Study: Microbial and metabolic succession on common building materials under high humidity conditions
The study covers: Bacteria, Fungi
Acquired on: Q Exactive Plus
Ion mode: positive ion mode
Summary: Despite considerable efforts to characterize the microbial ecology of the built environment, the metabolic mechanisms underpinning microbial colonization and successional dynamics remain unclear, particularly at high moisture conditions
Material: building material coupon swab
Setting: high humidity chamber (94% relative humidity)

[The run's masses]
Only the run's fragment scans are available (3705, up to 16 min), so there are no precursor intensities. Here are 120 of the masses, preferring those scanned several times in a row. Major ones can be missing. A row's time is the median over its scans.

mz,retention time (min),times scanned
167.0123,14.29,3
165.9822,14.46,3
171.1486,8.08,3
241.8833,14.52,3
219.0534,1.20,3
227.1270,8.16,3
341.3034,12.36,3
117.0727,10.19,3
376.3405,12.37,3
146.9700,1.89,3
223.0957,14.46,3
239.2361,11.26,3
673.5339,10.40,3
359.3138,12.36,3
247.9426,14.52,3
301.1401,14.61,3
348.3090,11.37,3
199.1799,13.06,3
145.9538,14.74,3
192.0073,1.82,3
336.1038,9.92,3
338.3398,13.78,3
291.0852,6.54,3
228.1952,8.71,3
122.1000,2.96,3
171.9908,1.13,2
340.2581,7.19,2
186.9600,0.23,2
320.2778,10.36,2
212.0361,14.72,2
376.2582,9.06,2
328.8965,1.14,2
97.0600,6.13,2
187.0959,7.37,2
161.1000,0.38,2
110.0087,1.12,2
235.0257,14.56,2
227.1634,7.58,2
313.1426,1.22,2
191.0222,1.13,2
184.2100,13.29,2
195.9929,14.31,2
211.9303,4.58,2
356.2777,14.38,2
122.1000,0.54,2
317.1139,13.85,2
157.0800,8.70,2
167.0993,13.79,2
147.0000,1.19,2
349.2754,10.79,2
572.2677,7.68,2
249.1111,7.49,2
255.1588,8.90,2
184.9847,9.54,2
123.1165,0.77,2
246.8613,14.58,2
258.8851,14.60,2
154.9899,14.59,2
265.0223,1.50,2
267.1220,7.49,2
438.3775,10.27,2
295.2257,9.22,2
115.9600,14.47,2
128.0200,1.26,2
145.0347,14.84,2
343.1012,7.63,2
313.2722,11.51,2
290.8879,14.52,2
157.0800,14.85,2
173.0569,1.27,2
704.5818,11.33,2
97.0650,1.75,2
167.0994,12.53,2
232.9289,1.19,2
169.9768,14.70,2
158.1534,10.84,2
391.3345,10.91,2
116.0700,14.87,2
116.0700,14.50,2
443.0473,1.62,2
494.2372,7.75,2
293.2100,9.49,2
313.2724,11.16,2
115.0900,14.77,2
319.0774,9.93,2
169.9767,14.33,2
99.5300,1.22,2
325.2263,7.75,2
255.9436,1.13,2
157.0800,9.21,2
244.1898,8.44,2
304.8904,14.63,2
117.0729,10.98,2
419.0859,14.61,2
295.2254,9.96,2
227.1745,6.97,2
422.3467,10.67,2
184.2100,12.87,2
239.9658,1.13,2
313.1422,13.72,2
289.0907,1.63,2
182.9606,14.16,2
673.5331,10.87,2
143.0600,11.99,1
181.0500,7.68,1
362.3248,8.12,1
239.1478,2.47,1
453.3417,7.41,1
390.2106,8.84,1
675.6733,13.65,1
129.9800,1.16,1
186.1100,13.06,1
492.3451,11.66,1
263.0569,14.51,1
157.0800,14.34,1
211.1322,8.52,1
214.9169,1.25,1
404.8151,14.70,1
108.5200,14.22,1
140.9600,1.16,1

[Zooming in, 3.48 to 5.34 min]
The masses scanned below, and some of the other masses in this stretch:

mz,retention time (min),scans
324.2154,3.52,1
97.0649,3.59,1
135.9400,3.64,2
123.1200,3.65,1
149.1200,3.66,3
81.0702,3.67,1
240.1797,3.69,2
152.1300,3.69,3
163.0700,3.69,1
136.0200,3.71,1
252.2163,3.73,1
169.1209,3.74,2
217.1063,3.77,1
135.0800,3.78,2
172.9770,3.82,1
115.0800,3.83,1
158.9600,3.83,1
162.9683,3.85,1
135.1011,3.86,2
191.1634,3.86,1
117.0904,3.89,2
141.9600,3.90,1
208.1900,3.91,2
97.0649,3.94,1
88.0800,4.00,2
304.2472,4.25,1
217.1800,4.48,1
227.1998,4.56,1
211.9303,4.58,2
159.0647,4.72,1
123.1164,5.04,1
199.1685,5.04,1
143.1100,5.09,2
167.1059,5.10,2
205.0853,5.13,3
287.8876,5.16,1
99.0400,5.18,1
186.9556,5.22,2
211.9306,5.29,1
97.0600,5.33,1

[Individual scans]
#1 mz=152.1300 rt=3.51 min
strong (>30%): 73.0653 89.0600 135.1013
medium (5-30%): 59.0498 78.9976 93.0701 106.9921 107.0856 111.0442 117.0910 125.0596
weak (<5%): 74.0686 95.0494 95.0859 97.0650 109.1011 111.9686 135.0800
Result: Small ions: 107.0856 C8H11+, 93.0701 C7H9+. No confident formula. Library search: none.

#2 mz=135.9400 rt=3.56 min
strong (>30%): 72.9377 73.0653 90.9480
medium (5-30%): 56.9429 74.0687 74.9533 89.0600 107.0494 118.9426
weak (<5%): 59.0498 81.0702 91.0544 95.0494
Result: No confident formula. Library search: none.

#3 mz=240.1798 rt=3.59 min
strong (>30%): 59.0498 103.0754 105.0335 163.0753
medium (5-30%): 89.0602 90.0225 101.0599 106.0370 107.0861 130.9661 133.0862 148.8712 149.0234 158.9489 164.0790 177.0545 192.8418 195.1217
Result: The ion is C10H26NO5+.

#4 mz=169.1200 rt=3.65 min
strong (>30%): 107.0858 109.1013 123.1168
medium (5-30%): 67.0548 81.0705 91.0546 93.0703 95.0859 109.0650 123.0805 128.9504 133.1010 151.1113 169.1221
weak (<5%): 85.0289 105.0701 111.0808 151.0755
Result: Ion C10H17O2+, likely [M+H]+ of C10H16O2; structure open.
Annotated peaks:
  67.0548 C5H7+
  81.0705 C6H9+ (C4H8O2 lost)
  91.0546 C7H7+
  93.0703 C7H9+ (C3H8O2 lost)
  95.0859 C7H11+ (C3H6O2 lost)
  105.0701 C8H9+
  107.0858 C8H11+ (C2H6O2 lost)
  109.0650 C7H9O+ (C3H8O lost)
  109.1013 C8H13+ (C2H4O2 lost)
  111.0808 C7H11O+ (C3H6O lost)
  123.0805 C8H11O+ (C2H6O lost)
  123.1168 C9H15+ (CH2O2 lost)
  133.1010 C10H13+ (2 H2O lost)
  151.1113 C10H15O+ (H2O lost)
  169.1221 precursor

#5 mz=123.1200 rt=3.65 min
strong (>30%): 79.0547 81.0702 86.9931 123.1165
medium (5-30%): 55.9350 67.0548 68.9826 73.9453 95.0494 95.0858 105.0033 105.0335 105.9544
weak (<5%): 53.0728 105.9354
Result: No confident formula. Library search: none.

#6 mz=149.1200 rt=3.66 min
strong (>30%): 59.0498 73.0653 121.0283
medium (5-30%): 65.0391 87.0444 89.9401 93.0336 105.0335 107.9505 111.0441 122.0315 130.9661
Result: No confident formula. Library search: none.

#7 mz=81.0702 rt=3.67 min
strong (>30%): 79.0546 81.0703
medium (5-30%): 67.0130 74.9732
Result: The ion is C6H9+. This scan alone may not settle the call.

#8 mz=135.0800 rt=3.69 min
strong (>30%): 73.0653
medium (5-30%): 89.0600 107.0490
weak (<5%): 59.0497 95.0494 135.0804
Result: The ion is C9H11O+.

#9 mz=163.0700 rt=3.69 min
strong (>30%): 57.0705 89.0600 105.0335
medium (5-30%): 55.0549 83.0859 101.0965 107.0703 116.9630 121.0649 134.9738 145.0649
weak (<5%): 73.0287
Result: Small ions: 107.0703 C4H11O3+, 89.0600 C4H9O2+. Often a marker: 89.0600 (polyethylene glycol unit); isomers are possible. No confident formula. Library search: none.

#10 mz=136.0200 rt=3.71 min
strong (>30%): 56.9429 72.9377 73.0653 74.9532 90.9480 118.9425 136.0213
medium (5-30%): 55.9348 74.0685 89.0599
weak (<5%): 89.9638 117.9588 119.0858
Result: No confident formula. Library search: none.

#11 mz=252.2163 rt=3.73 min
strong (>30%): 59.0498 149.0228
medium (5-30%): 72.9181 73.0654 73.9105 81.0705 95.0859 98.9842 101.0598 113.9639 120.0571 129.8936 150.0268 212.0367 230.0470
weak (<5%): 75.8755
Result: No confident formula. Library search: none.

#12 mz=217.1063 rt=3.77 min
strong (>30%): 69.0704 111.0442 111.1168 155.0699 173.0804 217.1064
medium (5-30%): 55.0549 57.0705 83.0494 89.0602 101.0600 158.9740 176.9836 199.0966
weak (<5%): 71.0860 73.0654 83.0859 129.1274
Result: Ion C10H17O5+, likely [M+H]+ of C10H16O5; structure open.
Annotated peaks:
  55.0549 C4H7+
  57.0705 C4H9+
  69.0704 C5H9+
  71.0860 C5H11+
  73.0654 C4H9O+
  83.0494 C5H7O+
  83.0859 C6H11+
  89.0602 C4H9O2+
  101.0600 C5H9O2+
  111.0442 C6H7O2+
  111.1168 C8H15+
  129.1274 C8H17O+ (C2O4 lost)
  155.0699 C8H11O3+ (C2H6O2 lost)
  173.0804 C8H13O4+ (C2H4O lost)
  199.0966 C10H15O4+ (H2O lost)
  217.1064 precursor

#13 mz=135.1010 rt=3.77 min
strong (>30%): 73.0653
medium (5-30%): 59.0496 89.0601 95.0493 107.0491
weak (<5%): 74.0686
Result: Likely 2-(2-Ethoxyethoxy)ethanol, CCOCCOCCO (C6H14O3, [M+H]+). Class: Organooxygen compounds.
Possible structures for C6H14O3 [M+H]+ (probability):
  0.80 2-(2-Ethoxyethoxy)ethanol, CCOCCOCCO
  0.20 none of these
Annotated peaks:
  59.0496 C3H7O+ (C3H8O2 lost)
  73.0653 C4H9O+ from *CCOCC
  89.0601 C4H9O2+ (C2H6O lost)

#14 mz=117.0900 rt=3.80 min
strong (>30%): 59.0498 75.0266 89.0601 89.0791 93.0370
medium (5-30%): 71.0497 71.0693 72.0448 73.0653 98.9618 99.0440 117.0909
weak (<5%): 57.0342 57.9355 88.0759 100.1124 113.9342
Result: Ion C6H13O2+, likely [M+H]+ of C6H12O2; structure open. Some main peaks are unassigned, so the spectrum may be mixed.

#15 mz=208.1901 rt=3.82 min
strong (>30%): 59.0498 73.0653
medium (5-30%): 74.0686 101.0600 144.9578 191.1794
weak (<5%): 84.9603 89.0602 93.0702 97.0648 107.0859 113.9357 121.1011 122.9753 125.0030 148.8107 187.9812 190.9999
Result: Ion C10H26NO3+, likely [M+NH4]+ of C10H22O3; structure open.
Annotated peaks:
  59.0498 C3H7O+
  73.0653 C4H9O+
  101.0600 C5H9O2+
  107.0859 C8H11+

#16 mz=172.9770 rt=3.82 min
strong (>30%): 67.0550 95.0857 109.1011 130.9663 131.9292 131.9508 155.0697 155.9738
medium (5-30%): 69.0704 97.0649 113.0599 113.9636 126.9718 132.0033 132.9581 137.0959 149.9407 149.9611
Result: Reads as inorganic or metal-containing ion.

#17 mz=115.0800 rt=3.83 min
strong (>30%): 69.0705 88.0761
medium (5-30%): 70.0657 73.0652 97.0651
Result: No confident formula. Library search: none.

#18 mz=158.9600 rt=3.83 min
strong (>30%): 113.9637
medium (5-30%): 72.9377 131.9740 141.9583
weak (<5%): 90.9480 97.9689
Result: Reads as inorganic or metal-containing ion.

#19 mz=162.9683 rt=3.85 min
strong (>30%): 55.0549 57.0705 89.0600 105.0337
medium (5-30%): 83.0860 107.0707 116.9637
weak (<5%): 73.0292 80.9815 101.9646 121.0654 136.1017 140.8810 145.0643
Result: No confident formula. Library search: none.

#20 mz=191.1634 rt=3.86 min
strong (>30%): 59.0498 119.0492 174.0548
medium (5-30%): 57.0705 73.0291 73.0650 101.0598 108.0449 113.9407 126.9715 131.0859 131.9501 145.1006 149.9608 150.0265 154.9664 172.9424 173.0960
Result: Ion C10H23O3+, likely [M+H]+ of C10H22O3; structure open. Some main peaks are unassigned, so the spectrum may be mixed.

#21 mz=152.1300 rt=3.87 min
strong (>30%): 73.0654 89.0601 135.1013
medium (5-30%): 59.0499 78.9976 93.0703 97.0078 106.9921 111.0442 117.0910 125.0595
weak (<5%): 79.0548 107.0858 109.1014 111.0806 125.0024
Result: Small ions: 93.0703 C7H9+. No confident formula. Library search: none.

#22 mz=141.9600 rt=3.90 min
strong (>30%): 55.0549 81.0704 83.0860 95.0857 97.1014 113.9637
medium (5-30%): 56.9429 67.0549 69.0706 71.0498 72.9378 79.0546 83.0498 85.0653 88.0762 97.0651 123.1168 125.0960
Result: No confident formula. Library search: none.

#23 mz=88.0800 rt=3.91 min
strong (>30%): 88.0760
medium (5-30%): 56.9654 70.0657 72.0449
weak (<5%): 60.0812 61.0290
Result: No confident formula. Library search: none.

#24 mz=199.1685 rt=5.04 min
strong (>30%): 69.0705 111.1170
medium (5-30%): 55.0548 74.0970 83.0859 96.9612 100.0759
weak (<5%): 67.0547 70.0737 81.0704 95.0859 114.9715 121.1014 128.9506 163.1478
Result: Ion C12H23O2+, likely [M+H]+ of C12H22O2; structure open.
Annotated peaks:
  55.0548 C4H7+
  69.0705 C5H9+
  81.0704 C6H9+
  83.0859 C6H11+
  111.1170 C8H15+ (C4H8O2 lost)
  121.1014 C9H13+
  163.1478 C12H19+ (2 H2O lost)

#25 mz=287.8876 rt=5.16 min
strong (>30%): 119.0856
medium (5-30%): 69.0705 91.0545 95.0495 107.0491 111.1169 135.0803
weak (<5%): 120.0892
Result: Small ions: 69.0705 C5H9+. No confident formula. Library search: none.

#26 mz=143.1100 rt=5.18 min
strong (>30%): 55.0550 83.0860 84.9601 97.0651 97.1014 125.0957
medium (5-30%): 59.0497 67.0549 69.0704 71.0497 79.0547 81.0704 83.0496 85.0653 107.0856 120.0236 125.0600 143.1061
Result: No confident formula. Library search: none.

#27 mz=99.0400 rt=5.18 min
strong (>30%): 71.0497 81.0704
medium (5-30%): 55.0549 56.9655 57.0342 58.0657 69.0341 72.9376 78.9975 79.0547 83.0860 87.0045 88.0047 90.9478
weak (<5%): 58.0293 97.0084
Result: No confident formula. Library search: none.

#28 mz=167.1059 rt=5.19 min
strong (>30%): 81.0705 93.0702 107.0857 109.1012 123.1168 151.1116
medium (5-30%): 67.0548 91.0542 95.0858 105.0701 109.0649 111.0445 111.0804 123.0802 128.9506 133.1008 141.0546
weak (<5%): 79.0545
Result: Ion C10H15O2+, likely [M+H]+ of C10H14O2; structure open.
Possible structures for C10H14O2 [M+H]+ (probability):
  0.07 Nepetalactone, CC1=COC(=O)C2C(C)CCC12
  0.04 Wine lactone, CC1=CC2OC(=O)C(C)C2CC1
  0.89 none of these
Annotated peaks:
  67.0548 C5H7+
  79.0545 C6H7+ (C4H8O2 lost)
  81.0705 C6H9+ (C4H6O2 lost)
  91.0542 C7H7+ (C3H8O2 lost)
  93.0702 C7H9+ (C3H6O2 lost)
  95.0858 C7H11+ (C3H4O2 lost)
  105.0701 C8H9+ (C2H6O2 lost)
  107.0857 C8H11+ (C2H4O2 lost)
  109.0649 C7H9O+ (C3H6O lost)
  109.1012 C8H13+ (C2H2O2 lost)
  111.0445 C6H7O2+ (C4H8 lost)
  111.0804 C7H11O+ (C3H4O lost)
  123.0802 C8H11O+ (C2H4O lost)
  123.1168 C9H15+ (CO2 lost)

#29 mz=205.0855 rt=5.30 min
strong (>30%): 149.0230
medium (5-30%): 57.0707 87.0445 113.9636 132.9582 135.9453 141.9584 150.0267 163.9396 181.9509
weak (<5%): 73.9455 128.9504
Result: Tentatively Monobutyl phthalate, CCCCOC(=O)c1ccccc1C(=O)O or a related isomer (C12H14O4, [M+H-H2O]+).
Possible structures for C12H14O4 [M+H-H2O]+ (probability):
  0.30 Monobutyl phthalate, CCCCOC(=O)c1ccccc1C(=O)O
  0.70 none of these
Annotated peaks:
  57.0707 C4H9+
  87.0445 C4H7O2+
  149.0230 C8H5O3+ (C4H8 lost)

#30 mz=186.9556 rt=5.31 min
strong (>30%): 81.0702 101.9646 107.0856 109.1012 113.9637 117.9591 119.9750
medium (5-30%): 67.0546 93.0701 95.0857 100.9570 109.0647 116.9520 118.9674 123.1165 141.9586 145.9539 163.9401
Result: Reads as inorganic or metal-containing ion.

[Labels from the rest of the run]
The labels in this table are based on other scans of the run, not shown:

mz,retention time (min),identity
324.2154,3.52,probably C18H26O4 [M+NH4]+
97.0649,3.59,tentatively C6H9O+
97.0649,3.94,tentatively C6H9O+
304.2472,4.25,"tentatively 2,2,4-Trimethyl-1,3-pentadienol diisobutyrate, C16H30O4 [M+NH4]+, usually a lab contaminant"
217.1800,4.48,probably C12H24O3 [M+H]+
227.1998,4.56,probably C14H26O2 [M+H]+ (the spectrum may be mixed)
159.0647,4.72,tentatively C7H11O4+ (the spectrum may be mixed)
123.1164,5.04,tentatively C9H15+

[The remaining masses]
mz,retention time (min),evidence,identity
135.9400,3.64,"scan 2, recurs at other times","unknown (perhaps background, or a peak's tail)"
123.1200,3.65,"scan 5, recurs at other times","unknown (perhaps background, or a peak's tail)"
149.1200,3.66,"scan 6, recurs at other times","unknown (perhaps background, or a peak's tail)"
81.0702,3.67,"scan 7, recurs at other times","probably C6H9+ (perhaps background, or a peak's tail)"
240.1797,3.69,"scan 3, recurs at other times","probably C10H26NO5+ (perhaps background, or a peak's tail)"
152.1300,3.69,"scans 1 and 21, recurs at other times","unknown (perhaps background, or a peak's tail)"
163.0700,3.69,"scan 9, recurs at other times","unknown (perhaps background, or a peak's tail)"
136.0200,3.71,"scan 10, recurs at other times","unknown (perhaps background, or a peak's tail)"
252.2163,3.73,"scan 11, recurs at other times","unknown (perhaps background, or a peak's tail)"
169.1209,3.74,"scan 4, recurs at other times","probably C10H16O2 [M+H]+ (perhaps background, or a peak's tail)"
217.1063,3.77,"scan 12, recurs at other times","probably C10H16O5 [M+H]+ (perhaps background, or a peak's tail)"
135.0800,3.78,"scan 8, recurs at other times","probably C9H11O+ (perhaps background, or a peak's tail)"
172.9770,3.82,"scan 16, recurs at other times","probably an inorganic or metal-containing ion (perhaps background, or a peak's tail)"
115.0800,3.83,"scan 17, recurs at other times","unknown (perhaps background, or a peak's tail)"
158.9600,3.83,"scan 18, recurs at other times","probably an inorganic or metal-containing ion (perhaps background, or a peak's tail)"
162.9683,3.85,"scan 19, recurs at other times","unknown (perhaps background, or a peak's tail)"
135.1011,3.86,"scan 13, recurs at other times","likely 2-(2-Ethoxyethoxy)ethanol, C6H14O3 [M+H]+, usually a lab contaminant (perhaps background, or a peak's tail)"
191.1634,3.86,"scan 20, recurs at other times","probably C10H22O3 [M+H]+ (the spectrum may be mixed) (perhaps background, or a peak's tail)"
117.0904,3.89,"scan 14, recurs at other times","probably C6H12O2 [M+H]+ (the spectrum may be mixed) (perhaps background, or a peak's tail)"
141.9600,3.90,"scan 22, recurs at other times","unknown (perhaps background, or a peak's tail)"
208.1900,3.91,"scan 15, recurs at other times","probably C10H22O3 [M+NH4]+ (perhaps background, or a peak's tail)"
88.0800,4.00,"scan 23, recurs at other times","unknown (perhaps background, or a peak's tail)"
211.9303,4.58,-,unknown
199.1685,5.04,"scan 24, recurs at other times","probably C12H22O2 [M+H]+ (perhaps background, or a peak's tail)"
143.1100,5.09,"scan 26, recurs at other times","unknown (perhaps background, or a peak's tail)"
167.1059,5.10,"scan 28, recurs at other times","probably C10H14O2 [M+H]+ (perhaps background, or a peak's tail)"
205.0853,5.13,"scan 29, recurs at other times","tentatively Monobutyl phthalate or an isomer, C12H14O4 [M+H-H2O]+, usually a lab contaminant (perhaps background, or a peak's tail)"
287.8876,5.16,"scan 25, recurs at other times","unknown (perhaps background, or a peak's tail)"
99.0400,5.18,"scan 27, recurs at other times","unknown (perhaps background, or a peak's tail)"
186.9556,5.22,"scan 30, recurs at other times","probably an inorganic or metal-containing ion (perhaps background, or a peak's tail)"
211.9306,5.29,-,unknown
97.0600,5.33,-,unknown